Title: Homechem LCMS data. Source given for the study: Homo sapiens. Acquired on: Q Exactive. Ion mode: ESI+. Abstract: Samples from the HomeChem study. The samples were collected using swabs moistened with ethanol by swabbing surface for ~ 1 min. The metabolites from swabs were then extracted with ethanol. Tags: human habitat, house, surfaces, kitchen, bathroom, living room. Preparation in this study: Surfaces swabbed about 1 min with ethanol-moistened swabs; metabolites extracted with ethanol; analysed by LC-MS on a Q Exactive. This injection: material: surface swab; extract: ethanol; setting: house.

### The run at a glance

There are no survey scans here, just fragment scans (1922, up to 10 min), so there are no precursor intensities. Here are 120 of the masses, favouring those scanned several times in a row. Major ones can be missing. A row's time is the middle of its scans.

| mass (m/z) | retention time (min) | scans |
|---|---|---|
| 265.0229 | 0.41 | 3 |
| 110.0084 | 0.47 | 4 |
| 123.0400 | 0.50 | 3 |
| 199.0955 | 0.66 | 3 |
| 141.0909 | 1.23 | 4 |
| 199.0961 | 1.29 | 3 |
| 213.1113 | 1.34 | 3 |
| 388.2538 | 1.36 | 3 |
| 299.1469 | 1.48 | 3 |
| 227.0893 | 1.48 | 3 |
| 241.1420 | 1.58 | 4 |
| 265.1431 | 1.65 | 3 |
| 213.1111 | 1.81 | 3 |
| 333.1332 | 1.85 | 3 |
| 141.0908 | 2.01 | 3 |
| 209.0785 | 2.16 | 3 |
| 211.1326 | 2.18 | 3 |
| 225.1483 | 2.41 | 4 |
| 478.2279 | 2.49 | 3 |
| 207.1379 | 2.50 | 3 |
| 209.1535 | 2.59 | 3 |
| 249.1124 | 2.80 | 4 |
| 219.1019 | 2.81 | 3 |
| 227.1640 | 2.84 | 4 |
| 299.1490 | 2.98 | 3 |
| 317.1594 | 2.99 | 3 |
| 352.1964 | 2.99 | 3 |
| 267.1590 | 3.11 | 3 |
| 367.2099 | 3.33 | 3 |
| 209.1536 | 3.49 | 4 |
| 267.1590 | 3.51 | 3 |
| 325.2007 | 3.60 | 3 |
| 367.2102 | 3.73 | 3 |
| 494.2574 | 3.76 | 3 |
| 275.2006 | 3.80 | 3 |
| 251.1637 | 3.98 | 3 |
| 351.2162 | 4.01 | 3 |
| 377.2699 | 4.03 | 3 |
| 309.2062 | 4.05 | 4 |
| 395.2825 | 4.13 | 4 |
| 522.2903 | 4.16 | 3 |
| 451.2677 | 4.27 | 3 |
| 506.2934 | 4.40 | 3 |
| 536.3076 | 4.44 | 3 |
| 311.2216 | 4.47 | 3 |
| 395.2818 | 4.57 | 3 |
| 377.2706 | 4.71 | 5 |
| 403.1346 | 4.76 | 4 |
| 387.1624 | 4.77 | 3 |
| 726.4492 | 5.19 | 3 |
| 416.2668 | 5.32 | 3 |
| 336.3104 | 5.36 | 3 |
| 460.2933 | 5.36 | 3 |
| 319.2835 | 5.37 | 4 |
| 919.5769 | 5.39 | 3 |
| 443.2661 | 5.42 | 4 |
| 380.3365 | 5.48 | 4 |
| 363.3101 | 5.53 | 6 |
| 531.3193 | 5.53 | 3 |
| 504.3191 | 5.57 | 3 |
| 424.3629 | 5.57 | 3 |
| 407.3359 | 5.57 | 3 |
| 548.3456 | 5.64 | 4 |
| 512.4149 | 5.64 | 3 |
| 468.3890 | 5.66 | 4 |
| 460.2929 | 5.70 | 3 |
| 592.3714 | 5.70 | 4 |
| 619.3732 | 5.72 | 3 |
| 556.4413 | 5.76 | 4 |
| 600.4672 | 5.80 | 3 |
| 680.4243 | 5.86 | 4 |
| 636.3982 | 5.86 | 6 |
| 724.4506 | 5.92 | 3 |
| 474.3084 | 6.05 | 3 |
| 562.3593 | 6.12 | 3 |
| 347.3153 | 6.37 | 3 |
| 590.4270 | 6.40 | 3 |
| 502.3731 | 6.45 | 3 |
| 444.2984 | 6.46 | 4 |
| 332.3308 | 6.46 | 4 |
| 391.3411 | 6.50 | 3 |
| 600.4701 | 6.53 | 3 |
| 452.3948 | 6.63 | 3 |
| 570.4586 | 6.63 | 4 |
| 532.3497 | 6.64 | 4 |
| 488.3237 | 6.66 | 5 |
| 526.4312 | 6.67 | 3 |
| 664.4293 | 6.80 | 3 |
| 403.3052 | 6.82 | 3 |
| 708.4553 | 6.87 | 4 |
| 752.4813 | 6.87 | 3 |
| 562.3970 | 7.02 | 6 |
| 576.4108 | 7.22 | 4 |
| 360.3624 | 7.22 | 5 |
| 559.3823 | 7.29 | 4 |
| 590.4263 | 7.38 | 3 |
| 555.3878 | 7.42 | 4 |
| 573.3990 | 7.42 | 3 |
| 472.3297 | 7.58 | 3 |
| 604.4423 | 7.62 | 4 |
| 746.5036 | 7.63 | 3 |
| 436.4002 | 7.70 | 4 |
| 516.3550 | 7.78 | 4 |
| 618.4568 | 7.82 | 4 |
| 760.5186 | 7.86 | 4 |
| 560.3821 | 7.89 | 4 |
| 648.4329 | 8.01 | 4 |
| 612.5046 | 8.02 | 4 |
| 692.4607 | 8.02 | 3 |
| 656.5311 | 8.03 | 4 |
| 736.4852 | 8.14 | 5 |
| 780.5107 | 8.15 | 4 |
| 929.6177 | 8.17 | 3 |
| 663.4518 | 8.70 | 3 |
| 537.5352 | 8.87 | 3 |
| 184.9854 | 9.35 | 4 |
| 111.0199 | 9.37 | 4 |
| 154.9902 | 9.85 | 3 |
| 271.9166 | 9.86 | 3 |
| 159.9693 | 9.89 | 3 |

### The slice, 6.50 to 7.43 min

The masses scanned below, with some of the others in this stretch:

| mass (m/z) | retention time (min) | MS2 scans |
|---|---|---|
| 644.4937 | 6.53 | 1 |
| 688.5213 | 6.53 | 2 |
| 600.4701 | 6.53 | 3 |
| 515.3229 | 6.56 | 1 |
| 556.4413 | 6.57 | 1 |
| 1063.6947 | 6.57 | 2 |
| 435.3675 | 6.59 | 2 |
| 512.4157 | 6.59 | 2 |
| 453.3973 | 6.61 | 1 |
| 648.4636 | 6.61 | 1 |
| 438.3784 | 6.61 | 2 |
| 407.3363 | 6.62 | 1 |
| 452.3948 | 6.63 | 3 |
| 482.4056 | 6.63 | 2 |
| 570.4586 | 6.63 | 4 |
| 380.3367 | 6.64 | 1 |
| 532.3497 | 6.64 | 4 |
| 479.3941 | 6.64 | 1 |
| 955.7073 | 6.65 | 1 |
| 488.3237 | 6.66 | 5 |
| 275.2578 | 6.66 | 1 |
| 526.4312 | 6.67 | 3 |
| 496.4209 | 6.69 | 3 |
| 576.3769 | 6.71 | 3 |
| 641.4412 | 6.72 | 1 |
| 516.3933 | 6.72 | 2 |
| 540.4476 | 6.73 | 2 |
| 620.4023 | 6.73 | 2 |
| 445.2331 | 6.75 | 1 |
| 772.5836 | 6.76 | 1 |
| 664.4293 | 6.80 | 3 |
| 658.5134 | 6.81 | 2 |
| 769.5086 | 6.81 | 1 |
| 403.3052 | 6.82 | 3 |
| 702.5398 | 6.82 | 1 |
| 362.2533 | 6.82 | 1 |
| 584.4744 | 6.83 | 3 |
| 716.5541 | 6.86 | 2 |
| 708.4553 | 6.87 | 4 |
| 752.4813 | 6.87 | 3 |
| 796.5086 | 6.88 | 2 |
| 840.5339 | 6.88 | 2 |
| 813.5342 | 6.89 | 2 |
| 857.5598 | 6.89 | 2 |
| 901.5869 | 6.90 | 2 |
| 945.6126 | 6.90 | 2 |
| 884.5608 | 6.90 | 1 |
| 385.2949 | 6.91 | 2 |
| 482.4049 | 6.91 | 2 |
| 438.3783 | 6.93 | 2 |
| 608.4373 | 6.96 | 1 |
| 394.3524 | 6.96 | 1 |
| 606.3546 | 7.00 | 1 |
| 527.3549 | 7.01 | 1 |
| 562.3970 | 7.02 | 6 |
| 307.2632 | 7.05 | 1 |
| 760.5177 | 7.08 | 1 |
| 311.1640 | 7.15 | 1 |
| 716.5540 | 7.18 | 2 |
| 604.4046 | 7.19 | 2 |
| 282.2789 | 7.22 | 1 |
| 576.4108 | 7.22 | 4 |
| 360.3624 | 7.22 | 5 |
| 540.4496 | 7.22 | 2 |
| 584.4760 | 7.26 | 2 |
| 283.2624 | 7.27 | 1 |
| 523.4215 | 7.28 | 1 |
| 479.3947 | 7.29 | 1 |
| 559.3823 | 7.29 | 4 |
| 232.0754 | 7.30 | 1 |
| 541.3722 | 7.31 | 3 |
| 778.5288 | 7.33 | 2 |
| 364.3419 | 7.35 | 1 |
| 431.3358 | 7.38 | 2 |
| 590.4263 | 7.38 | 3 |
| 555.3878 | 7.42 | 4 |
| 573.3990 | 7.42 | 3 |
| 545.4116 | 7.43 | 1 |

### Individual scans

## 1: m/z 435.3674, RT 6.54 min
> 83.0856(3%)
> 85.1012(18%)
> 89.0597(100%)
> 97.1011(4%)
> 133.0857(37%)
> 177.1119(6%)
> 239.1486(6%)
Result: [M+H]+ of C24H50O6; a weak lead is CCCCCCCCCCCCCCOCCOCCOCCOCCOCCO or something close to it. Confidence 0.57.

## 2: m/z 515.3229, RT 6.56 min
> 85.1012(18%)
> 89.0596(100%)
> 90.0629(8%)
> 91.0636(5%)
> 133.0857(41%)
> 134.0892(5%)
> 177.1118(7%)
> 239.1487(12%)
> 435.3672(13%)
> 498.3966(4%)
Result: Neutral losses: SO3 to 435.3672. [M+H]+ of C24H50O9S; a weak lead is CCCCCCCCCCCCCCOCCOCCOCCOCCOCCOS(=O)(=O)O or something close to it. Confidence 0.62.

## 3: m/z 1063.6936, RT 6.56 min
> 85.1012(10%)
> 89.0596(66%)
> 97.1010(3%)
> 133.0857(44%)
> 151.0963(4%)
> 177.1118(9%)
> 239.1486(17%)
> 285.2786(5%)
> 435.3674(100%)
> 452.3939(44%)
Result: Low-mass fragments fit 133.0857 C6H13O3+, 89.0596 C4H9O2+, 85.1012 C6H13+. Possible markers: 133.0857 (polyethylene glycol unit), 89.0596 (polyethylene glycol unit). No confident formula. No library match.

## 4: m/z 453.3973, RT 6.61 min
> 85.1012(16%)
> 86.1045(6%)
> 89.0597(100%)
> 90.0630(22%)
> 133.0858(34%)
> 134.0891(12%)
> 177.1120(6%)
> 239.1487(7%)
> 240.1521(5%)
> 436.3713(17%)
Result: Neutral losses: NH3 to 436.3713. Likely formula C24H50O6 ([M+NH4]+, ion C24H54NO6+). What was isolated is the M+1 isotope of that ion. Confidence 0.85.

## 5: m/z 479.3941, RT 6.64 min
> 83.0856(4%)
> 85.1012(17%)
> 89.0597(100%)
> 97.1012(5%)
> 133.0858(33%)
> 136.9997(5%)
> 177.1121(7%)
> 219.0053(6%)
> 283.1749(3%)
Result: [M+H]+ of C26H54O7; a weak lead is 3,6,9,12,15,18-Hexaoxadotriacontan-1-ol, CCCCCCCCCCCCCCOCCOCCOCCOCCOCCOCCO or something close to it. Confidence 0.57. Likely class: Organooxygen compounds.

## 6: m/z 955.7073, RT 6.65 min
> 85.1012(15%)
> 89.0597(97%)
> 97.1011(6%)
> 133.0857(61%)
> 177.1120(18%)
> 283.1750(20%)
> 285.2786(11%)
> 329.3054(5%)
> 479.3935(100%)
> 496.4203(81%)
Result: Low-mass fragments fit 133.0857 C6H13O3+, 97.1011 C7H13+, 89.0597 C4H9O2+, 85.1012 C6H13+. Possible markers: 133.0857 (polyethylene glycol unit), 89.0597 (polyethylene glycol unit). No confident formula. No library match.

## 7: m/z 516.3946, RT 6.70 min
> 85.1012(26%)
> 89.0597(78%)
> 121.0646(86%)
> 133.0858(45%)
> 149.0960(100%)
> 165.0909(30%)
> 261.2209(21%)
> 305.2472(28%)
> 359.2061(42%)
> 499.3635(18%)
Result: Low-mass fragments fit 149.0960 C10H13O+, 133.0858 C6H13O3+, 121.0646 C8H9O+, 89.0597 C4H9O2+, 85.1012 C6H13+. Possible markers: 133.0858 (polyethylene glycol unit), 89.0597 (polyethylene glycol unit). No confident formula. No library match.

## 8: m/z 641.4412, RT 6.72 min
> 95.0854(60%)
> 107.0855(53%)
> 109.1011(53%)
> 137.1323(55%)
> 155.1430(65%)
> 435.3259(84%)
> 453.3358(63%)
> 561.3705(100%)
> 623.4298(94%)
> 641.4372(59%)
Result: Neutral losses: H2O to 623.4298. Composition C39H61O7+; not identified further. Confidence 0.95.

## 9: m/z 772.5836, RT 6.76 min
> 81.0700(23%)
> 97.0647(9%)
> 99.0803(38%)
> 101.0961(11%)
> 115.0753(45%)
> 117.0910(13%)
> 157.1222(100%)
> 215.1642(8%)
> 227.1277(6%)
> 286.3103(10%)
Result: Low-mass fragments fit 157.1222 C9H17O2+, 117.0910 C6H13O2+, 115.0753 C6H11O2+, 99.0803 C6H11O+, 81.0700 C6H9+. No confident formula. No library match.

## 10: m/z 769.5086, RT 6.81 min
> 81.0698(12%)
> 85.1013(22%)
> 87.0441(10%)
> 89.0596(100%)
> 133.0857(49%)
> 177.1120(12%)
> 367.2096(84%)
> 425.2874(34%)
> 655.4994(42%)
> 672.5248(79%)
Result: Low-mass fragments fit 133.0857 C6H13O3+, 89.0596 C4H9O2+, 87.0441 C4H7O2+, 85.1013 C6H13+, 81.0698 C6H9+. Possible markers: 133.0857 (polyethylene glycol unit), 89.0596 (polyethylene glycol unit). No confident formula. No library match.

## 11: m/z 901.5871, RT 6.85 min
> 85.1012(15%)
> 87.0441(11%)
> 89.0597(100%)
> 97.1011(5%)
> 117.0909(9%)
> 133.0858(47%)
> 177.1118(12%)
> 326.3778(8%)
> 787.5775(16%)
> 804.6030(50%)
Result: Tentative composition C40H89N2O17S+. Another ion of the same compound would help confirm this. Confidence 0.85.

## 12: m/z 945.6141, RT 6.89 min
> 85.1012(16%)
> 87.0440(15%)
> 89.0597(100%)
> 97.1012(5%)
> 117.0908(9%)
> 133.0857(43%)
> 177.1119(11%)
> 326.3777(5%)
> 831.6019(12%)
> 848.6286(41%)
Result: Low-mass fragments fit 133.0857 C6H13O3+, 117.0908 C6H13O2+, 89.0597 C4H9O2+, 87.0440 C4H7O2+, 85.1012 C6H13+. Possible markers: 133.0857 (polyethylene glycol unit), 89.0597 (polyethylene glycol unit). No confident formula. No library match.

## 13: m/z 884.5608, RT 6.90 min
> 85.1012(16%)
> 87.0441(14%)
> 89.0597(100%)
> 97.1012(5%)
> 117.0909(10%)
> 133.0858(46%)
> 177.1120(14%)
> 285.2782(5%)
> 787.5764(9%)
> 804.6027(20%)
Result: Neutral losses: SO3 to 804.6027. [M+NH4]+ of C40H82O17S; a weak lead is CCCCCCCCCCCCCCOCCOCCOCCOCCOCCOCCOCCOCCOCCOCCOCCOCCOCCOS(=O)(=O)O or something close to it. Confidence 0.52.
Structure candidates for C40H82O17S [M+NH4]+, most likely first:
CCCCCCCCCCCCCCOCCOCCOCCOCCOCCOCCOCCOCCOCCOCCOCCOCCOCCOS(=O)(=O)O, p=0.38
other, p=0.62

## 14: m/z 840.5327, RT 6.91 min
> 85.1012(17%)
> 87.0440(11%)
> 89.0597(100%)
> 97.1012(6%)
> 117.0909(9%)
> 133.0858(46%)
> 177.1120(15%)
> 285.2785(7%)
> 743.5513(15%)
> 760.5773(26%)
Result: Neutral losses: SO3 to 760.5773. [M+NH4]+ of C38H78O16S; a weak lead is CCCCCCCCCCCCCCOCCOCCOCCOCCOCCOCCOCCOCCOCCOCCOCCOCCOS(=O)(=O)O or something close to it. Confidence 0.64.

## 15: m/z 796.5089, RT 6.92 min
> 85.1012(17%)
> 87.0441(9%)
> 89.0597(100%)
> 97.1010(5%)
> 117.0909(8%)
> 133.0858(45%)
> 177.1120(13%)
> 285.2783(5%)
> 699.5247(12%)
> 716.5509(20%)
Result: Neutral losses: SO3 to 716.5509. [M+NH4]+ of C36H74O15S; a weak lead is CCCCCCCCCCCCCCOCCOCCOCCOCCOCCOCCOCCOCCOCCOCCOCCOS(=O)(=O)O or something close to it. Confidence 0.57.

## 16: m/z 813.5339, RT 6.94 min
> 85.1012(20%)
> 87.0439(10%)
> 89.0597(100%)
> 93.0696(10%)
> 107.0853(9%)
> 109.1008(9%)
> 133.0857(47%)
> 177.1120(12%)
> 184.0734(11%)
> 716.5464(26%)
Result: Low-mass fragments fit 133.0857 C6H13O3+, 93.0696 C7H9+, 89.0597 C4H9O2+, 87.0439 C4H7O2+, 85.1012 C6H13+. Possible markers: 133.0857 (polyethylene glycol unit), 89.0597 (polyethylene glycol unit). No confident formula. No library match.

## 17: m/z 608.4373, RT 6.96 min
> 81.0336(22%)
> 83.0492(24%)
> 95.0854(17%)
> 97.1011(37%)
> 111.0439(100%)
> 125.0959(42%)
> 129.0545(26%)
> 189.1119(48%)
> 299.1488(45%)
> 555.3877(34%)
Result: Low-mass fragments fit 129.0545 C6H9O3+, 125.0959 C8H13O+, 111.0439 C6H7O2+, 97.1011 C7H13+, 83.0492 C5H7O+. Tentative formulas, best first: C31H62NO10+ 0.59. The first would be C31H58O10 as [M+NH4]+. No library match.

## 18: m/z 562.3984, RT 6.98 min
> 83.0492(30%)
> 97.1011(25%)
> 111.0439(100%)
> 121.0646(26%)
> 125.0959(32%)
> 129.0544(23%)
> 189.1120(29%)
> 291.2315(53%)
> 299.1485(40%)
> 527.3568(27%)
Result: Low-mass fragments fit 125.0959 C8H13O+, 121.0646 C8H9O+, 111.0439 C6H7O2+, 97.1011 C7H13+, 83.0492 C5H7O+. No confident formula. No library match.

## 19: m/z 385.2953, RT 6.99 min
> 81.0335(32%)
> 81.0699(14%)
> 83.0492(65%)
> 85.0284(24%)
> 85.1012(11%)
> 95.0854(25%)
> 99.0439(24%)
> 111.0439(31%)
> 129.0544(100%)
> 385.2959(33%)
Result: [M+H-H2O]+ of C22H42O6; a weak lead is Span 40, CCCCCCCCCCCCCCCC(=O)OCC(O)C1OCC(O)C1O or something close to it. Confidence 0.55.

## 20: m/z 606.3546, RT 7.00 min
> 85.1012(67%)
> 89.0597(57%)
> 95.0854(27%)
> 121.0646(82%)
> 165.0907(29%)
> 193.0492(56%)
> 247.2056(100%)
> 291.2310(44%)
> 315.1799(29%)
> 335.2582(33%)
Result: Low-mass fragments fit 121.0646 C8H9O+, 95.0854 C7H11+, 89.0597 C4H9O2+, 85.1012 C6H13+. Possible markers: 89.0597 (polyethylene glycol unit). Tentative formulas, best first: C33H53NO7P+ 0.54. The first would be C33H52NO7P as [M+H]+. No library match.

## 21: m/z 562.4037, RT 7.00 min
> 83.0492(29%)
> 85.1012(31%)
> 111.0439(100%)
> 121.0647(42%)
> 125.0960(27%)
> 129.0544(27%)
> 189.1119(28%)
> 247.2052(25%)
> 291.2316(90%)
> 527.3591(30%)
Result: Low-mass fragments fit 125.0960 C8H13O+, 121.0647 C8H9O+, 111.0439 C6H7O2+, 85.1012 C6H13+, 83.0492 C5H7O+. No confident formula. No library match.

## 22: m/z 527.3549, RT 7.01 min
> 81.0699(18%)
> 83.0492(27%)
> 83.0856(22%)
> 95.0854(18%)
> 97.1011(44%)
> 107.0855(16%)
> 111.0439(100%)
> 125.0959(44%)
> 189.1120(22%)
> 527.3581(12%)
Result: Low-mass fragments fit 125.0959 C8H13O+, 111.0439 C6H7O2+, 97.1011 C7H13+, 83.0856 C6H11+, 83.0492 C5H7O+. Tentative formulas, best first: C27H52NaO8+ 0.23. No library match.

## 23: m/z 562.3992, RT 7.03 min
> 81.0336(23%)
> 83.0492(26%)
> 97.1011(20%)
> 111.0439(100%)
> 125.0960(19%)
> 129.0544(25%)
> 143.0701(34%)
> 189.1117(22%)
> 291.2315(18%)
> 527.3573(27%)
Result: Low-mass fragments fit 143.0701 C7H11O3+, 129.0544 C6H9O3+, 111.0439 C6H7O2+, 83.0492 C5H7O+, 81.0336 C5H5O+. No confident formula. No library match.

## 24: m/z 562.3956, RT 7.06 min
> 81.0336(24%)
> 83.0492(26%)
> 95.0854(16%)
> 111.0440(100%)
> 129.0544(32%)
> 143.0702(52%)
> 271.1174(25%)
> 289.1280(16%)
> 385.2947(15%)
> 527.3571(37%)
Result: Neutral losses: H2O + NH3 to 527.3571. Likely formula C29H52O9 ([M+NH4]+, ion C29H56NO9+). Confidence 0.82.

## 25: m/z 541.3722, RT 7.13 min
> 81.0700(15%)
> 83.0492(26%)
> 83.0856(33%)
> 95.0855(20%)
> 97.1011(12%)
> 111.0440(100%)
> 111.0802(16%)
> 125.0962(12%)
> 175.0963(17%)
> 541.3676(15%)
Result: Tentative composition C30H53O8+. Another ion of the same compound would help confirm this. Confidence 0.68.

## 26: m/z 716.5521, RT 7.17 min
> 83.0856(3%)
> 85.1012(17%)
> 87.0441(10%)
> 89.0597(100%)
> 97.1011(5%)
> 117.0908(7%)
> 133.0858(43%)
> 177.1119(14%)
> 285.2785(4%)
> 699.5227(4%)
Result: [M+NH4]+ of C36H74O12; a weak lead is CCCCCCCCCCCCCCOCCOCCOCCOCCOCCOCCOCCOCCOCCOCCOCCO or something close to it. Confidence 0.69.

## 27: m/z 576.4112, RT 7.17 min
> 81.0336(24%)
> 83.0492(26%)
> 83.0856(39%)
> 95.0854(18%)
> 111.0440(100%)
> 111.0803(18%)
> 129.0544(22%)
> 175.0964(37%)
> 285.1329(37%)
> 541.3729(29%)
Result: Neutral losses: H2O + NH3 to 541.3729. [M+NH4]+ of C30H54O9; a weak lead is CCCCCCCCCCCCCCCCCC(=O)OC(CO)C1OCC(O)C1OC(=O)CCCCC(=O)O or something close to it. Confidence 0.50.

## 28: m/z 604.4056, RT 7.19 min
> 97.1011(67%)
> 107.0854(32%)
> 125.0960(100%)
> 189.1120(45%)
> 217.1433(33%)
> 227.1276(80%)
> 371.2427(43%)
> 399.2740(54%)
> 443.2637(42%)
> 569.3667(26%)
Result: Neutral losses: H2O + NH3 to 569.3667. Likely formula C31H54O10 ([M+NH4]+, ion C31H58NO10+). Confidence 0.81.

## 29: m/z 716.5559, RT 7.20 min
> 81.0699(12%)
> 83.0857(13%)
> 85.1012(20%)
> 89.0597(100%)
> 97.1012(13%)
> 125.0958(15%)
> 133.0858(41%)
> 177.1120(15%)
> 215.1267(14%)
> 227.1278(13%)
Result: Low-mass fragments fit 133.0858 C6H13O3+, 125.0958 C8H13O+, 97.1012 C7H13+, 89.0597 C4H9O2+, 85.1012 C6H13+. Possible markers: 133.0858 (polyethylene glycol unit), 89.0597 (polyethylene glycol unit). No confident formula. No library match.

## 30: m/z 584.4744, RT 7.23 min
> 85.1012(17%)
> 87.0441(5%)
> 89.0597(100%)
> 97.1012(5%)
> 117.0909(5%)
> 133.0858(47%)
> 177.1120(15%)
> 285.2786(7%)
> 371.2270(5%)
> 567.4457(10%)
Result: [M+NH4]+ of C30H62O9; a weak lead is CCCCCCCCCCCCCCOCCOCCOCCOCCOCCOCCOCCOCCO or something close to it. Confidence 0.65. Likely class: Organooxygen compounds.

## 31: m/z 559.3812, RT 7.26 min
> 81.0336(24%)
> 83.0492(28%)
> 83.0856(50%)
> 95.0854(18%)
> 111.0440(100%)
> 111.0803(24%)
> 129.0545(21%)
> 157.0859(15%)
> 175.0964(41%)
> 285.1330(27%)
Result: Appears at about the same time as scan 27, and together they fit one molecule, C30H54O9, as [M+NH4]+ there and [M+H]+ here. That would make the ion C30H55O9+.

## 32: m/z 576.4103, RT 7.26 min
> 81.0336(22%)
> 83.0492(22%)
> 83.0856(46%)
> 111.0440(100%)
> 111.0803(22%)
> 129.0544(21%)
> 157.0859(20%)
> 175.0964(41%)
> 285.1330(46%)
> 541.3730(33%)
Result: Neutral losses: H2O + NH3 to 541.3730. [M+NH4]+ of C30H54O9; a weak lead is CCCCCCCCCCCCCCCCCC(=O)OC(CO)C1OCC(O)C1OC(=O)CCCCC(=O)O or something close to it. Confidence 0.50.

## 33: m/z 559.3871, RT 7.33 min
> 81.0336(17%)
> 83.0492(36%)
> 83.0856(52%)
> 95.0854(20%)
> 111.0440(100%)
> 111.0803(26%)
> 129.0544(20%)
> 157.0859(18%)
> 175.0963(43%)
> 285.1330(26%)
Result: Comes out with scan 27, and the two masses fit one molecule, C30H54O9, as [M+NH4]+ there and [M+H]+ here. So this ion is probably C30H55O9+.

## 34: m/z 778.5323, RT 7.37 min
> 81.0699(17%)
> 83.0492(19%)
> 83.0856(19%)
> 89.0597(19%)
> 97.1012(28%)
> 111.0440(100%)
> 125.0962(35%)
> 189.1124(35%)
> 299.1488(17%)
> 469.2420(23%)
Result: Likely formula C40H72O13 ([M+NH4]+, ion C40H76NO13+). Confidence 0.78.

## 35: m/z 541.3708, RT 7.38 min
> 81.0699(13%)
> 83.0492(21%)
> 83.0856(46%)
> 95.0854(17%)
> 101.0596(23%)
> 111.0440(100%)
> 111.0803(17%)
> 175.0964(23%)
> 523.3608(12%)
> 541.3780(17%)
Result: Neutral losses: H2O to 523.3608. Tentative composition C30H53O8+. Another ion of the same compound would help confirm this. Confidence 0.54.

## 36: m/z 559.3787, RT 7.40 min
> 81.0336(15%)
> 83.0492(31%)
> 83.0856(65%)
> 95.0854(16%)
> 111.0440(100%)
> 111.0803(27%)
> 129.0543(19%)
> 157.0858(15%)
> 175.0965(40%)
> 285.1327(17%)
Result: This mass peaks at the same time as that of scan 27, and together they fit one molecule, C30H54O9, as [M+NH4]+ there and [M+H]+ here. Going by this scan only: Low-mass fragments fit 129.0543 C6H9O3+, 111.0803 C7H11O+, 111.0440 C6H7O2+, 83.0856 C6H11+, 83.0492 C5H7O+. No confident formula. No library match.

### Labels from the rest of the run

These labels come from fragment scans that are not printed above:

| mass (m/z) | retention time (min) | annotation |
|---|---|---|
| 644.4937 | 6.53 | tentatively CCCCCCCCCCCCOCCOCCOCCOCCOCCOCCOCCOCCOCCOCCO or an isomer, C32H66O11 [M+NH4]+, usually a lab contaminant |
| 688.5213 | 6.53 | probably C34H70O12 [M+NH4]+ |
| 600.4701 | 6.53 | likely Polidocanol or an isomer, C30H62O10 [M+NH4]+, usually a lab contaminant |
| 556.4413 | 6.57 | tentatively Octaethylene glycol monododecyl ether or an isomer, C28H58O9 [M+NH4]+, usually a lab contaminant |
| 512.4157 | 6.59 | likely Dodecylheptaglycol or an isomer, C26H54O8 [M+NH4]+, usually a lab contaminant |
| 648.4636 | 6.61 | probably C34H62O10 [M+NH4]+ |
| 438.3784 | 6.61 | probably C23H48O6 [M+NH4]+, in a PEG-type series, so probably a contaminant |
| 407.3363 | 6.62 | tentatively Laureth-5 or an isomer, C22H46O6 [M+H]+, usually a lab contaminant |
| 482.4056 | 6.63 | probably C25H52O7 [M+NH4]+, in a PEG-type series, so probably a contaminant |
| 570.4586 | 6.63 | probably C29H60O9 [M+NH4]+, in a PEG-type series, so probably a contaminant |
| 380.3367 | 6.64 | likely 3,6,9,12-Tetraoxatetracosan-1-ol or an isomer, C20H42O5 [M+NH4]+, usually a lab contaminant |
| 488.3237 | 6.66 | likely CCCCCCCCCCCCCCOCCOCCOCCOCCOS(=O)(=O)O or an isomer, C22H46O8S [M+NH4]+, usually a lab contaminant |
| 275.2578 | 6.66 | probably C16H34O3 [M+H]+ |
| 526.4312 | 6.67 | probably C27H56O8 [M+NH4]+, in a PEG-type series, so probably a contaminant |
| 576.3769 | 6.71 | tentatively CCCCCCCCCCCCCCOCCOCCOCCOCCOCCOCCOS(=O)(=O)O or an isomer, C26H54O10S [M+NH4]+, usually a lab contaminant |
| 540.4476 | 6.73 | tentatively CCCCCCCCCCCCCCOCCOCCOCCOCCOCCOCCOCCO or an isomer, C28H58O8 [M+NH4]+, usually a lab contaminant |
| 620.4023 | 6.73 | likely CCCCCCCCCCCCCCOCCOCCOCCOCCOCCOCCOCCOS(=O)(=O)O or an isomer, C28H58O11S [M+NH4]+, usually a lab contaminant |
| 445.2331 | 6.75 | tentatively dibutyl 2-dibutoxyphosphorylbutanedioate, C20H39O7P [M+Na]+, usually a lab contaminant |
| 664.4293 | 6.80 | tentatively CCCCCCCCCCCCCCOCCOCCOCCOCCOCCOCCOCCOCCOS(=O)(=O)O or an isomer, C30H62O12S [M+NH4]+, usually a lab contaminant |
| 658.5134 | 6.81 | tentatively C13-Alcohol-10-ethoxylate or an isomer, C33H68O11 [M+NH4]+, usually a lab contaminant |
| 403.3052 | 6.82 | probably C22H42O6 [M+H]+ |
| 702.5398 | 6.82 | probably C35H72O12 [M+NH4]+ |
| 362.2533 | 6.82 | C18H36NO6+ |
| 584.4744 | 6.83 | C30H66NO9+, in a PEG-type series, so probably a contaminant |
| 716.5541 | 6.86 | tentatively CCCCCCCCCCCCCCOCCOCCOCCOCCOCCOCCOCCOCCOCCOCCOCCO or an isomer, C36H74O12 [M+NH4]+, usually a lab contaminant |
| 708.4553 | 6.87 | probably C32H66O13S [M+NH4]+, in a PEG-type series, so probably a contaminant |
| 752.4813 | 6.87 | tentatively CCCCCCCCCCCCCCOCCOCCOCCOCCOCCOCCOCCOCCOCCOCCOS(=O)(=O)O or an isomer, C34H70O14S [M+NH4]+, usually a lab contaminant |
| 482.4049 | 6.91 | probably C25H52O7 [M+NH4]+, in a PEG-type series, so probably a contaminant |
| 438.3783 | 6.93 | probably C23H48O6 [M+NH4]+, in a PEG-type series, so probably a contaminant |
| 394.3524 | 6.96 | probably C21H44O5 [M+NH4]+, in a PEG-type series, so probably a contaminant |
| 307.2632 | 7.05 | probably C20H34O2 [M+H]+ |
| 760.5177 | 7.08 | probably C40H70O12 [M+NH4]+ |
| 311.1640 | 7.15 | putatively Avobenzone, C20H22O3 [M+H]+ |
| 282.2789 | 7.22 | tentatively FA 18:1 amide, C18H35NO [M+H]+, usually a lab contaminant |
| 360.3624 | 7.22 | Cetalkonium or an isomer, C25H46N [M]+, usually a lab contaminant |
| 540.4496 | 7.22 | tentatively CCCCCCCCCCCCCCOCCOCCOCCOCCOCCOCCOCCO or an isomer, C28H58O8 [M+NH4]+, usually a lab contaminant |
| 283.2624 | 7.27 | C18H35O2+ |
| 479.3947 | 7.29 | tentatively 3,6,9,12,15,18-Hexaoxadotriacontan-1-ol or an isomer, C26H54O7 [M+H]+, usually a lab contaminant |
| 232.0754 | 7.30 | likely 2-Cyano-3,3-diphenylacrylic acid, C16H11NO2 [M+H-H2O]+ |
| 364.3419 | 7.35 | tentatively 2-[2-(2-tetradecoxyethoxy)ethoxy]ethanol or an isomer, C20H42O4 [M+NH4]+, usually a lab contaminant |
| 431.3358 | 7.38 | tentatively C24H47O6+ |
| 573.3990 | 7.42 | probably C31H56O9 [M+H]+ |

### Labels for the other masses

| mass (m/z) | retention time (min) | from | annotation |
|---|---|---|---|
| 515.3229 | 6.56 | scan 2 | tentatively CCCCCCCCCCCCCCOCCOCCOCCOCCOCCOS(=O)(=O)O or an isomer, C24H50O9S [M+H]+, usually a lab contaminant |
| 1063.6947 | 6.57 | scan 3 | not assigned |
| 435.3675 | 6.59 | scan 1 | tentatively CCCCCCCCCCCCCCOCCOCCOCCOCCOCCO or an isomer, C24H50O6 [M+H]+, usually a lab contaminant |
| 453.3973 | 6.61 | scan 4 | perhaps an isotope peak of C24H54NO6+ |
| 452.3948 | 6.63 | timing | probably [M+NH4]+ of the molecule that gives 435.3675 (tentatively CCCCCCCCCCCCCCOCCOCCOCCOCCOCCO or an isomer), usually a lab contaminant |
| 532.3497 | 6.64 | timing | probably [M+NH4]+ of the molecule that gives 515.3229 (tentatively CCCCCCCCCCCCCCOCCOCCOCCOCCOCCOS(=O)(=O)O or an isomer), usually a lab contaminant |
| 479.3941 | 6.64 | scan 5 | tentatively 3,6,9,12,15,18-Hexaoxadotriacontan-1-ol or an isomer, C26H54O7 [M+H]+, usually a lab contaminant |
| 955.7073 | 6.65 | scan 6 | not assigned |
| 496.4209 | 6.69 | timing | probably [M+NH4]+ of the molecule that gives 479.3941 (tentatively 3,6,9,12,15,18-Hexaoxadotriacontan-1-ol or an isomer), usually a lab contaminant |
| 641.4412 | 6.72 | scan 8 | C39H61O7+ |
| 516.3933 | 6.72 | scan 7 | not assigned |
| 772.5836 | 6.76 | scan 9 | not assigned |
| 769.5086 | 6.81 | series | probably a PEG-type polymer or detergent, one of a series 44.026 Da apart in neutral mass |
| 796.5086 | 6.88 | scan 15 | tentatively CCCCCCCCCCCCCCOCCOCCOCCOCCOCCOCCOCCOCCOCCOCCOCCOS(=O)(=O)O or an isomer, C36H74O15S [M+NH4]+, usually a lab contaminant |
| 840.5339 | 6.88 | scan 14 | tentatively CCCCCCCCCCCCCCOCCOCCOCCOCCOCCOCCOCCOCCOCCOCCOCCOCCOS(=O)(=O)O or an isomer, C38H78O16S [M+NH4]+, usually a lab contaminant |
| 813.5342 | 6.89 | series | probably a PEG-type polymer or detergent, one of a series 44.026 Da apart in neutral mass |
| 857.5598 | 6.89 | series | probably a PEG-type polymer or detergent, one of a series 44.026 Da apart in neutral mass |
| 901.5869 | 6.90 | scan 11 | tentatively C40H89N2O17S+ |
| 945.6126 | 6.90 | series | probably a PEG-type polymer or detergent, one of a series 44.026 Da apart in neutral mass |
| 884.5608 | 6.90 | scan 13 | tentatively CCCCCCCCCCCCCCOCCOCCOCCOCCOCCOCCOCCOCCOCCOCCOCCOCCOCCOS(=O)(=O)O or an isomer, C40H82O17S [M+NH4]+, usually a lab contaminant |
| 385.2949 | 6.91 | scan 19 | tentatively Span 40 or an isomer, C22H42O6 [M+H-H2O]+, usually a lab contaminant |
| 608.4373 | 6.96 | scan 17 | not assigned |
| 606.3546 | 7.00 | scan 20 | not assigned |
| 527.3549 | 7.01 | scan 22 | not assigned |
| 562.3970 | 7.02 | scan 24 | probably C29H52O9 [M+NH4]+ |
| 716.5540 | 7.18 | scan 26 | tentatively CCCCCCCCCCCCCCOCCOCCOCCOCCOCCOCCOCCOCCOCCOCCOCCO or an isomer, C36H74O12 [M+NH4]+, usually a lab contaminant |
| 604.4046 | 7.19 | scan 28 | probably C31H54O10 [M+NH4]+ |
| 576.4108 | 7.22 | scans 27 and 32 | tentatively CCCCCCCCCCCCCCCCCC(=O)OC(CO)C1OCC(O)C1OC(=O)CCCCC(=O)O or an isomer, C30H54O9 [M+NH4]+ |
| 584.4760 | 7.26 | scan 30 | tentatively CCCCCCCCCCCCCCOCCOCCOCCOCCOCCOCCOCCOCCO or an isomer, C30H62O9 [M+NH4]+, usually a lab contaminant |
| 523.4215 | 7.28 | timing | probably [M+H]+ of the molecule that gives 540.4496 (tentatively CCCCCCCCCCCCCCOCCOCCOCCOCCOCCOCCOCCO or an isomer), usually a lab contaminant |
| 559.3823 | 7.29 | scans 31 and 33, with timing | probably [M+H]+ of the molecule that gives 576.4108 (C30H54O9) |
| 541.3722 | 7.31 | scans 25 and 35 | tentatively C30H53O8+ |
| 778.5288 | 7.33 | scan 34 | probably C40H72O13 [M+NH4]+ |
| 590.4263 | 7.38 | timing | probably [M+NH4]+ of the molecule that gives 573.3990 (C31H56O9) |
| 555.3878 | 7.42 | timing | probably [M+H-H2O]+ of the molecule that gives 573.3990 (C31H56O9) |
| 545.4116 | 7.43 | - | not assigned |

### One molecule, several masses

- At 6.56 min, 2 masses probably come from one molecule, tentatively CCCCCCCCCCCCCCOCCOCCOCCOCCOCCOS(=O)(=O)O or an isomer (C24H50O9S), usually a lab contaminant: 515.3229 [M+H]+ and 532.3497 [M+NH4]+.
- At 6.59 min, 2 masses probably come from one molecule, tentatively CCCCCCCCCCCCCCOCCOCCOCCOCCOCCO or an isomer (C24H50O6), usually a lab contaminant: 435.3675 [M+H]+ and 452.3948 [M+NH4]+.
- At 6.64 min, 2 masses probably come from one molecule, tentatively 3,6,9,12,15,18-Hexaoxadotriacontan-1-ol or an isomer (C26H54O7), usually a lab contaminant: 479.3941 [M+H]+ and 496.4209 [M+NH4]+.
- At 7.22 min, 2 masses probably come from one molecule, tentatively CCCCCCCCCCCCCCCCCC(=O)OC(CO)C1OCC(O)C1OC(=O)CCCCC(=O)O or an isomer (C30H54O9): 576.4108 [M+NH4]+ and 559.3823 [M+H]+.
- At 7.22 min, 2 masses probably come from one molecule, tentatively CCCCCCCCCCCCCCOCCOCCOCCOCCOCCOCCOCCO or an isomer (C28H58O8), usually a lab contaminant: 540.4496 [M+NH4]+ and 523.4215 [M+H]+.
- At 7.42 min, 3 masses probably come from one molecule, C31H56O9: 573.3990 [M+H]+, 590.4263 [M+NH4]+ and 555.3878 [M+H-H2O]+.